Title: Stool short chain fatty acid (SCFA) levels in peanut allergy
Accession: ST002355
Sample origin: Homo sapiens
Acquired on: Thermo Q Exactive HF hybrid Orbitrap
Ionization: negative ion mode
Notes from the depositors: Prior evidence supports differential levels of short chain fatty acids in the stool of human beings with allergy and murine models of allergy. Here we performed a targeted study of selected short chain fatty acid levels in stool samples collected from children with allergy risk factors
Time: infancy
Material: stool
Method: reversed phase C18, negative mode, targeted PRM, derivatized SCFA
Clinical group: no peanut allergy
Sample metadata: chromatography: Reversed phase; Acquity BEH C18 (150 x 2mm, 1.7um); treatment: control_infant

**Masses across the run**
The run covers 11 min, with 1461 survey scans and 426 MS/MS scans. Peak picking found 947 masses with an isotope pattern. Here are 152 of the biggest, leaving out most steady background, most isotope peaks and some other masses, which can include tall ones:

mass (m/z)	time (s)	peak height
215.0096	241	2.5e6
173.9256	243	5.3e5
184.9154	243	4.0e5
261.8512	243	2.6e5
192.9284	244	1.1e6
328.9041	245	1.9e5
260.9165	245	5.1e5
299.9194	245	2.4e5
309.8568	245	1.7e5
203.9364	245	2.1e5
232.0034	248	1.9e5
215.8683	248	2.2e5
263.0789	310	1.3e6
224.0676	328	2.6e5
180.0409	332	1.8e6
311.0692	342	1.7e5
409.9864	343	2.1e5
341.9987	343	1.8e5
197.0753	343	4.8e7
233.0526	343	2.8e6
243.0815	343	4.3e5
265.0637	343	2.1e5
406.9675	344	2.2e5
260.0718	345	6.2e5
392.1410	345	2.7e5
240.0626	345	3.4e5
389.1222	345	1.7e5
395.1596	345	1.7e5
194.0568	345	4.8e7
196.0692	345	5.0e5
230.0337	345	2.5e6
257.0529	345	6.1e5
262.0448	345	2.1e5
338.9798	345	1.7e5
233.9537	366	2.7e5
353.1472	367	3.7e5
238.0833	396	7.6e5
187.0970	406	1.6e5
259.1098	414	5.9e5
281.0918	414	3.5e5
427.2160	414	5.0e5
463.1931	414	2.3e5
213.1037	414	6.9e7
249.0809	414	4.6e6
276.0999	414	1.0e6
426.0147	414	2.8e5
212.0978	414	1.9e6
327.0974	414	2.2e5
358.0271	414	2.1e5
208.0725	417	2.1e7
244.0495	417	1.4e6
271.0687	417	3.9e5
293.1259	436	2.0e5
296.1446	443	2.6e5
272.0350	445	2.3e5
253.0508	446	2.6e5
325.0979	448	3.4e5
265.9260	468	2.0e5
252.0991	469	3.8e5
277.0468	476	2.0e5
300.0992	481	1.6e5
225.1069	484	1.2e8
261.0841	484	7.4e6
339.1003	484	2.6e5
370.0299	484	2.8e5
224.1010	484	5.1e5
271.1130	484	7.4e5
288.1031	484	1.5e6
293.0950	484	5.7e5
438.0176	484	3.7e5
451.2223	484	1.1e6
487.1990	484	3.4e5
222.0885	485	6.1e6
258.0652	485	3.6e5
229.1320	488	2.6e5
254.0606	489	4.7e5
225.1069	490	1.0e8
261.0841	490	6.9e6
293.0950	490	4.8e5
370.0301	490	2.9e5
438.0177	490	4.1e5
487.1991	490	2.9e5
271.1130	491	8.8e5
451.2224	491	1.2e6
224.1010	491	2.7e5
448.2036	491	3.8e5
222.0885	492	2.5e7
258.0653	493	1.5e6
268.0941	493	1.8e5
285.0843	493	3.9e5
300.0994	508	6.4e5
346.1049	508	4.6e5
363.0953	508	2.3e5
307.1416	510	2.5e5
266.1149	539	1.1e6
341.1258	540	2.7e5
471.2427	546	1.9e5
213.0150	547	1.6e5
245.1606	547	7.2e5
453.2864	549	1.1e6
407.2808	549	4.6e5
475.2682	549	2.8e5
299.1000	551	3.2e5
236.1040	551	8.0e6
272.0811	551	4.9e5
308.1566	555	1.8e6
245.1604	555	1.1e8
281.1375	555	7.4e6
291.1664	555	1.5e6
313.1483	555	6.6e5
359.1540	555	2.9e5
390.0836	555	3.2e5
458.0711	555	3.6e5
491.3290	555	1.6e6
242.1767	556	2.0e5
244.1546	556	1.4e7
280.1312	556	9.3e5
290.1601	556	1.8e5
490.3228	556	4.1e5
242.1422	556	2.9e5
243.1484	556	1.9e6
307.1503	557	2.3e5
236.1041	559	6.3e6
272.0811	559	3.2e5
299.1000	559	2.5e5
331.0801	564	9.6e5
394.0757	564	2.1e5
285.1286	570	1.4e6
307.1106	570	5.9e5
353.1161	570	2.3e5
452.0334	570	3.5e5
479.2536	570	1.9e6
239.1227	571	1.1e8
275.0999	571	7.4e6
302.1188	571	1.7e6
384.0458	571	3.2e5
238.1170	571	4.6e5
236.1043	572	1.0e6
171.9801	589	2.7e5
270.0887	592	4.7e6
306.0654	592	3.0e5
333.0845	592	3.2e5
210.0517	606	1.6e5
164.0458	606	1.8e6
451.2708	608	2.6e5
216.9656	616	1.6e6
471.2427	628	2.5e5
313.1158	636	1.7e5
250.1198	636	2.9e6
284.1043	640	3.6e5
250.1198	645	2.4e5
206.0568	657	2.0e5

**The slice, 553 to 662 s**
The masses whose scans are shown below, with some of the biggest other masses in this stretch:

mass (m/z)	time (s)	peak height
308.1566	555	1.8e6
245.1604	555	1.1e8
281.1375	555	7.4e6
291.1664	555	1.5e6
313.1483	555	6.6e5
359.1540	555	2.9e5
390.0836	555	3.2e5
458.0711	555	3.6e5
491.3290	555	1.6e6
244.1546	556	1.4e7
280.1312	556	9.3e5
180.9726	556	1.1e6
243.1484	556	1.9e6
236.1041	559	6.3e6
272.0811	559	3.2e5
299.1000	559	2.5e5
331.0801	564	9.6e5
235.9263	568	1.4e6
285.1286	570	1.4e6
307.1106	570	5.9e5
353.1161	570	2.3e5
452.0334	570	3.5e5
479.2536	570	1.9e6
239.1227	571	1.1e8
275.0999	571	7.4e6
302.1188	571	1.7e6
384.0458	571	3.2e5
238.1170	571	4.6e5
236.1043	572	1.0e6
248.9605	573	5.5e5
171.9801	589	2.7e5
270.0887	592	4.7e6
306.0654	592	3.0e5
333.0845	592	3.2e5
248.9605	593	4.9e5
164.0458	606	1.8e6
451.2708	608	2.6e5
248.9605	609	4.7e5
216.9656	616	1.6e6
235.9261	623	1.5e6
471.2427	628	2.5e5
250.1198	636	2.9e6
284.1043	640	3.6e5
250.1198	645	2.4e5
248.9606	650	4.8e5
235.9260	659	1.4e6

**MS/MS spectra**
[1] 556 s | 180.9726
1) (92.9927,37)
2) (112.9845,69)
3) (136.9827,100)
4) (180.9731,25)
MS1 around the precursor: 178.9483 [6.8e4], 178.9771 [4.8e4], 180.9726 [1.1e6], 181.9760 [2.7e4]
Likely inorganic or metal-containing ion.

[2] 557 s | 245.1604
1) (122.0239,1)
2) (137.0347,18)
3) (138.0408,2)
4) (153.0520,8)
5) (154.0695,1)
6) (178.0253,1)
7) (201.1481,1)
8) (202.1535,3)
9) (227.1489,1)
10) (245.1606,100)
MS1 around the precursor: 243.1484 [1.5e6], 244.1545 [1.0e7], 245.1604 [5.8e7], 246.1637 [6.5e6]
Mass differences fit HNCO to 202.1535.

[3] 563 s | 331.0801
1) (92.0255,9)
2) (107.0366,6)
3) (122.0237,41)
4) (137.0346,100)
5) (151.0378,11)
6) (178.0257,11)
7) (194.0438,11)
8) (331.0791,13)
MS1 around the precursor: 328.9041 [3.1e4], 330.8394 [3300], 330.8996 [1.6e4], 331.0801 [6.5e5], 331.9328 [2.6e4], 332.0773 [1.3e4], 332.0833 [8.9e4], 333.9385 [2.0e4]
Likely 1,3-bis(4-nitroanilino)urea, O=C(NNc1ccc([N+](=O)[O-])cc1)NNc1ccc([N+](=O)[O-])cc1 (C13H12N6O5, [M-H]-).
Structure candidates for C13H12N6O5 [M-H]-, most likely first: 1,3-bis(4-nitroanilino)urea, O=C(NNc1ccc([N+](=O)[O-])cc1)NNc1ccc([N+](=O)[O-])cc1: 0.72; not listed: 0.28
Peaks: 92.0255 C4H2N3-; 107.0366 C4H3N4-; 122.0237 C6H4NO2- from *c1ccc([N+](=O)[O-])cc1; 137.0346 C6H5N2O2- from *Nc1ccc([N+](=O)[O-])cc1; 178.0257 C7H4N3O3- from *C(=O)NNc1ccc([N+](=O)[O-])cc1; 194.0438 C7H6N4O3-•; 331.0791 C13H11N6O5- (precursor)

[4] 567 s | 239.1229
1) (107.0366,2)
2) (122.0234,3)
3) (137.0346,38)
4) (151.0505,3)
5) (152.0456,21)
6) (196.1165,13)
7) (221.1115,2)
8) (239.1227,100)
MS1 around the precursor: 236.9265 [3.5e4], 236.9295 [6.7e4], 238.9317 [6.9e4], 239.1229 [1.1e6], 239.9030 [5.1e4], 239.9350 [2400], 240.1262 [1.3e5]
Mass differences fit HNCO to 196.1165.

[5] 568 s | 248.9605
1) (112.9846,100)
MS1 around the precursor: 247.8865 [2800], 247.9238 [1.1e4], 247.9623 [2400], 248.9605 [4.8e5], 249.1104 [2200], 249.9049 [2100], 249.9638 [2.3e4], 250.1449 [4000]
Likely inorganic or metal-containing ion. This scan alone may not settle the call.

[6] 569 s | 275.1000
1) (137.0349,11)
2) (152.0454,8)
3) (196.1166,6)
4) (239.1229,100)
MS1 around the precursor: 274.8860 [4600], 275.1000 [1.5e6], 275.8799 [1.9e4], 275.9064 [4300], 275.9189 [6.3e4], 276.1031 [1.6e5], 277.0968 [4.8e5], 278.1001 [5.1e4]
Mass differences fit HCl to 239.1229. Ranked ion formulas (unconfirmed): C17H17ClF-, score 0.08.

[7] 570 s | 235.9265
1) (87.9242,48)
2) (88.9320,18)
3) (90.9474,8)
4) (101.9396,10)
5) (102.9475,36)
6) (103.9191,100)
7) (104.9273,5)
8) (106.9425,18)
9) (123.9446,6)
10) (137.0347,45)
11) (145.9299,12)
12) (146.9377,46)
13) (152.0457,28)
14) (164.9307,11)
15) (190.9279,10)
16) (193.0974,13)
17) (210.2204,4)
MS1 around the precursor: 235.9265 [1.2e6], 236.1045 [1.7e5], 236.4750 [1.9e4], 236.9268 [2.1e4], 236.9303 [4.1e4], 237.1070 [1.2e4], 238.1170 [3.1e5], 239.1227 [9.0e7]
Likely inorganic or metal-containing ion.

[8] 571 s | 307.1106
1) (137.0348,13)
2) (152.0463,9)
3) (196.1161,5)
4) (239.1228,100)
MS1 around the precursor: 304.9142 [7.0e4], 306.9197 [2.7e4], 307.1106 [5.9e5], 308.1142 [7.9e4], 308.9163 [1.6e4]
Unassigned.

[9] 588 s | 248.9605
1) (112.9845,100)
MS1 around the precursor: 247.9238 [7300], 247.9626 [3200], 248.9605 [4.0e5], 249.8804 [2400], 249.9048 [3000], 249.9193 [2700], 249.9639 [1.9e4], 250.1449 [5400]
Likely inorganic or metal-containing ion.

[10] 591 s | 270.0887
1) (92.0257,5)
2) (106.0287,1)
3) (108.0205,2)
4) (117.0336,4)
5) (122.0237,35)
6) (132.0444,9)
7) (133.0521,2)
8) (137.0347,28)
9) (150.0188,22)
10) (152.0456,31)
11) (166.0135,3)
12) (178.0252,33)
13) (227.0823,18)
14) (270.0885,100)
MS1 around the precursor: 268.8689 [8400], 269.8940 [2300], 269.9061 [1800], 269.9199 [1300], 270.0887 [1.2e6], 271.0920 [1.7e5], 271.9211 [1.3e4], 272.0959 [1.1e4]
Likely N'-(4-nitrophenyl)-2-phenylacetohydrazide, O=C(Cc1ccccc1)NNc1ccc([N+](=O)[O-])cc1 (C14H13N3O3, [M-H]-).
Structure candidates for C14H13N3O3 [M-H]-, most likely first: N'-(4-nitrophenyl)-2-phenylacetohydrazide, O=C(Cc1ccccc1)NNc1ccc([N+](=O)[O-])cc1: 0.74; not listed: 0.26
Peaks: 92.0257 C4H2N3-; 106.0287 C6H4NO-; 108.0205 C4H2N3O-; 117.0336 C8H5O- from *C(=O)Cc1ccccc1; 122.0237 C6H4NO2- from *c1ccc([N+](=O)[O-])cc1; 132.0444 C8H6NO- from *NC(=O)Cc1ccccc1; 137.0347 C6H5N2O2- from *Nc1ccc([N+](=O)[O-])cc1; 150.0188 C7H4NO3-; 152.0456 C6H6N3O2- from *NNc1ccc([N+](=O)[O-])cc1; 178.0252 C7H4N3O3- from *C(=O)NNc1ccc([N+](=O)[O-])cc1; 227.0823 C13H11N2O2- loss of HNCO; 270.0885 C14H12N3O3- (precursor)

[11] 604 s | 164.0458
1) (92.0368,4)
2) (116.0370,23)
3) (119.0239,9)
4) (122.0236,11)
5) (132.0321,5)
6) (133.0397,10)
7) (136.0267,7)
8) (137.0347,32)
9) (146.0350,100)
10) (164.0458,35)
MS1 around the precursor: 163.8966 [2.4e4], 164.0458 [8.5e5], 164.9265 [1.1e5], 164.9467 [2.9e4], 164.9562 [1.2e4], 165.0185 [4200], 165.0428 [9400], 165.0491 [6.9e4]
Tentative composition C7H6N3O2-. Likely class: Benzene and substituted derivatives.
Peaks: 122.0236 C6H4NO2- loss of CH2N2; 137.0347 C6H5N2O2- loss of HCN; 146.0350 C7H4N3O- loss of H2O; 164.0458 C7H6N3O2- (precursor)

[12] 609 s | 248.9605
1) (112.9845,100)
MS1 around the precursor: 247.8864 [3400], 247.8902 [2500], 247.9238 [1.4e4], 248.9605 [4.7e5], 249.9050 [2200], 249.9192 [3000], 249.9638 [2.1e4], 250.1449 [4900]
Likely inorganic or metal-containing ion. This scan alone may not settle the call.

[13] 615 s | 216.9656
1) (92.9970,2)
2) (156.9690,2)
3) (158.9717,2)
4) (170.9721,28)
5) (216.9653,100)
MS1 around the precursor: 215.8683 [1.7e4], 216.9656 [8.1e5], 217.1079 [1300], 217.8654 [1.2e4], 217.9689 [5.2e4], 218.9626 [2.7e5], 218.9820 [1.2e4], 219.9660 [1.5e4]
Ion C6H2ClN2O5-, likely [M-H]- of C6H3ClN2O5; structure open.

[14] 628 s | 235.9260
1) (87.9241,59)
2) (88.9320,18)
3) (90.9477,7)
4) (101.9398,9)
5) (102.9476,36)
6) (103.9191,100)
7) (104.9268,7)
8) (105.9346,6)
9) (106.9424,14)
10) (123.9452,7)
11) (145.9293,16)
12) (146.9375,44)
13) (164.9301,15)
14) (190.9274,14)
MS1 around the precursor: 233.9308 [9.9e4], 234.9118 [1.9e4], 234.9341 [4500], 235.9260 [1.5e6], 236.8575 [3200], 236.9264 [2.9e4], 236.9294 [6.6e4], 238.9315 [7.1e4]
Likely inorganic or metal-containing ion.

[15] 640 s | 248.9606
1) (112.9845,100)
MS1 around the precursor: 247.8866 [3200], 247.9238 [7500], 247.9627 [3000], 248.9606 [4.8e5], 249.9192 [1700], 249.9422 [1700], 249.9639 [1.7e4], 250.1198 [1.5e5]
Reads as salt cluster ion (C4H4O8Na3-). This scan alone may not settle the call.

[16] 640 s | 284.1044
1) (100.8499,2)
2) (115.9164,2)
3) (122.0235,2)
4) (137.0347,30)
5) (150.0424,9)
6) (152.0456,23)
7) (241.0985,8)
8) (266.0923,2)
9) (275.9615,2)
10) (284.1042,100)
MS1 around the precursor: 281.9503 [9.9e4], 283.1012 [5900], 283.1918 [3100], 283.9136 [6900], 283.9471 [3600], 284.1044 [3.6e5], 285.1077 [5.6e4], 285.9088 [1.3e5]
Likely N'-(4-nitrophenyl)-3-phenylpropanehydrazide, O=C(CCc1ccccc1)NNc1ccc([N+](=O)[O-])cc1 (C15H15N3O3, [M-H]-). Likely class: Benzene and substituted derivatives.
Structure candidates for C15H15N3O3 [M-H]-, most likely first: N'-(4-nitrophenyl)-3-phenylpropanehydrazide, O=C(CCc1ccccc1)NNc1ccc([N+](=O)[O-])cc1: 0.78; not listed: 0.22
Peaks: 122.0235 C6H4NO2- from *c1ccc([N+](=O)[O-])cc1; 137.0347 C6H5N2O2- from *Nc1ccc([N+](=O)[O-])cc1; 150.0424 C7H6N2O2-•; 152.0456 C6H6N3O2- from *NNc1ccc([N+](=O)[O-])cc1; 266.0923 C15H12N3O2- loss of H2O; 284.1042 C15H14N3O3- (precursor)

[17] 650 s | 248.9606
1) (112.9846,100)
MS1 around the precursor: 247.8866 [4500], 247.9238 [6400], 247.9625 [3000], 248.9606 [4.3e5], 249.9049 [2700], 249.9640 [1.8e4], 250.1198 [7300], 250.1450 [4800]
Reads as salt cluster ion (C4H4O8Na3-). This scan alone may not settle the call.

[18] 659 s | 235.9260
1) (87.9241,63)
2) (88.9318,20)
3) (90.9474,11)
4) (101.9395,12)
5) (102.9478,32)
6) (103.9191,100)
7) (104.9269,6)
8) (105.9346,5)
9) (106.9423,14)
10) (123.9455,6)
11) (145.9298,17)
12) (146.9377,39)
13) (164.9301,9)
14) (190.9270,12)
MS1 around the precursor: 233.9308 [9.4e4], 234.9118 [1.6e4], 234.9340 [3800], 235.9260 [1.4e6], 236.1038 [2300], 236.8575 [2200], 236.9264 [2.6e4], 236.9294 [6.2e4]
Likely inorganic or metal-containing ion.

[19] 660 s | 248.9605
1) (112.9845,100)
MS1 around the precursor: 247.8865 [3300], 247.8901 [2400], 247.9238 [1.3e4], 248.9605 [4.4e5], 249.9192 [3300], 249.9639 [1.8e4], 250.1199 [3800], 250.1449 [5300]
Likely inorganic or metal-containing ion. This scan alone may not settle the call.

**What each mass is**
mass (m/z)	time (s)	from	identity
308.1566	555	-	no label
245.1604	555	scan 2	no label
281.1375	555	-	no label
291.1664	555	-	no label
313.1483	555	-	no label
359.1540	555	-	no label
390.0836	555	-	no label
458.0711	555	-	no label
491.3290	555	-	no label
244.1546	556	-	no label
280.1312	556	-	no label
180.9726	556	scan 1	probably an inorganic or metal-containing ion
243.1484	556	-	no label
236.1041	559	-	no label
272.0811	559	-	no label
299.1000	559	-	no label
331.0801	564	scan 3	likely 1,3-bis(4-nitroanilino)urea, C13H12N6O5 [M-H]-
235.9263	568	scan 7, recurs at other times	probably an inorganic or metal-containing ion (perhaps background, or a peak's tail)
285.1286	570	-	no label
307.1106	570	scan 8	no label
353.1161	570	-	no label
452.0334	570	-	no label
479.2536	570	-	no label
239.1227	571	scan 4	no label
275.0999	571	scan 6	no label
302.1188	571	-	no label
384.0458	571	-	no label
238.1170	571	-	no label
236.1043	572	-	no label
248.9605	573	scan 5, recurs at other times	probably an inorganic or metal-containing ion (perhaps background, or a peak's tail)
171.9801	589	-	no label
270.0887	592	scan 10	likely N'-(4-nitrophenyl)-2-phenylacetohydrazide, C14H13N3O3 [M-H]-
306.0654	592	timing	probably [M+Cl]- of the molecule that gives 270.0887 (likely N'-(4-nitrophenyl)-2-phenylacetohydrazide)
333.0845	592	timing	probably [M+NO3]- of the molecule that gives 270.0887 (likely N'-(4-nitrophenyl)-2-phenylacetohydrazide)
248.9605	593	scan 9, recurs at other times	probably an inorganic or metal-containing ion (perhaps background, or a peak's tail)
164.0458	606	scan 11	tentatively C7H6N3O2-
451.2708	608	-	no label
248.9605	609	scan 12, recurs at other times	probably an inorganic or metal-containing ion (perhaps background, or a peak's tail)
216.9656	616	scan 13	probably C6H3ClN2O5 [M-H]-
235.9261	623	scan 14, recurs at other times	probably an inorganic or metal-containing ion (perhaps background, or a peak's tail)
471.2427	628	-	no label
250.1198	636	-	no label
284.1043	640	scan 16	likely N'-(4-nitrophenyl)-3-phenylpropanehydrazide, C15H15N3O3 [M-H]-
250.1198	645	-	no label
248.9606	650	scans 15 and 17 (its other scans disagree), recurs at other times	probably a salt cluster ion (perhaps background, or a peak's tail)
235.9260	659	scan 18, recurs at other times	probably an inorganic or metal-containing ion (perhaps background, or a peak's tail)

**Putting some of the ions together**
- At 592 s, 3 masses probably come from one molecule, likely N'-(4-nitrophenyl)-2-phenylacetohydrazide (C14H13N3O3): 270.0887 [M-H]-, 306.0654 [M+Cl]- and 333.0845 [M+NO3]-.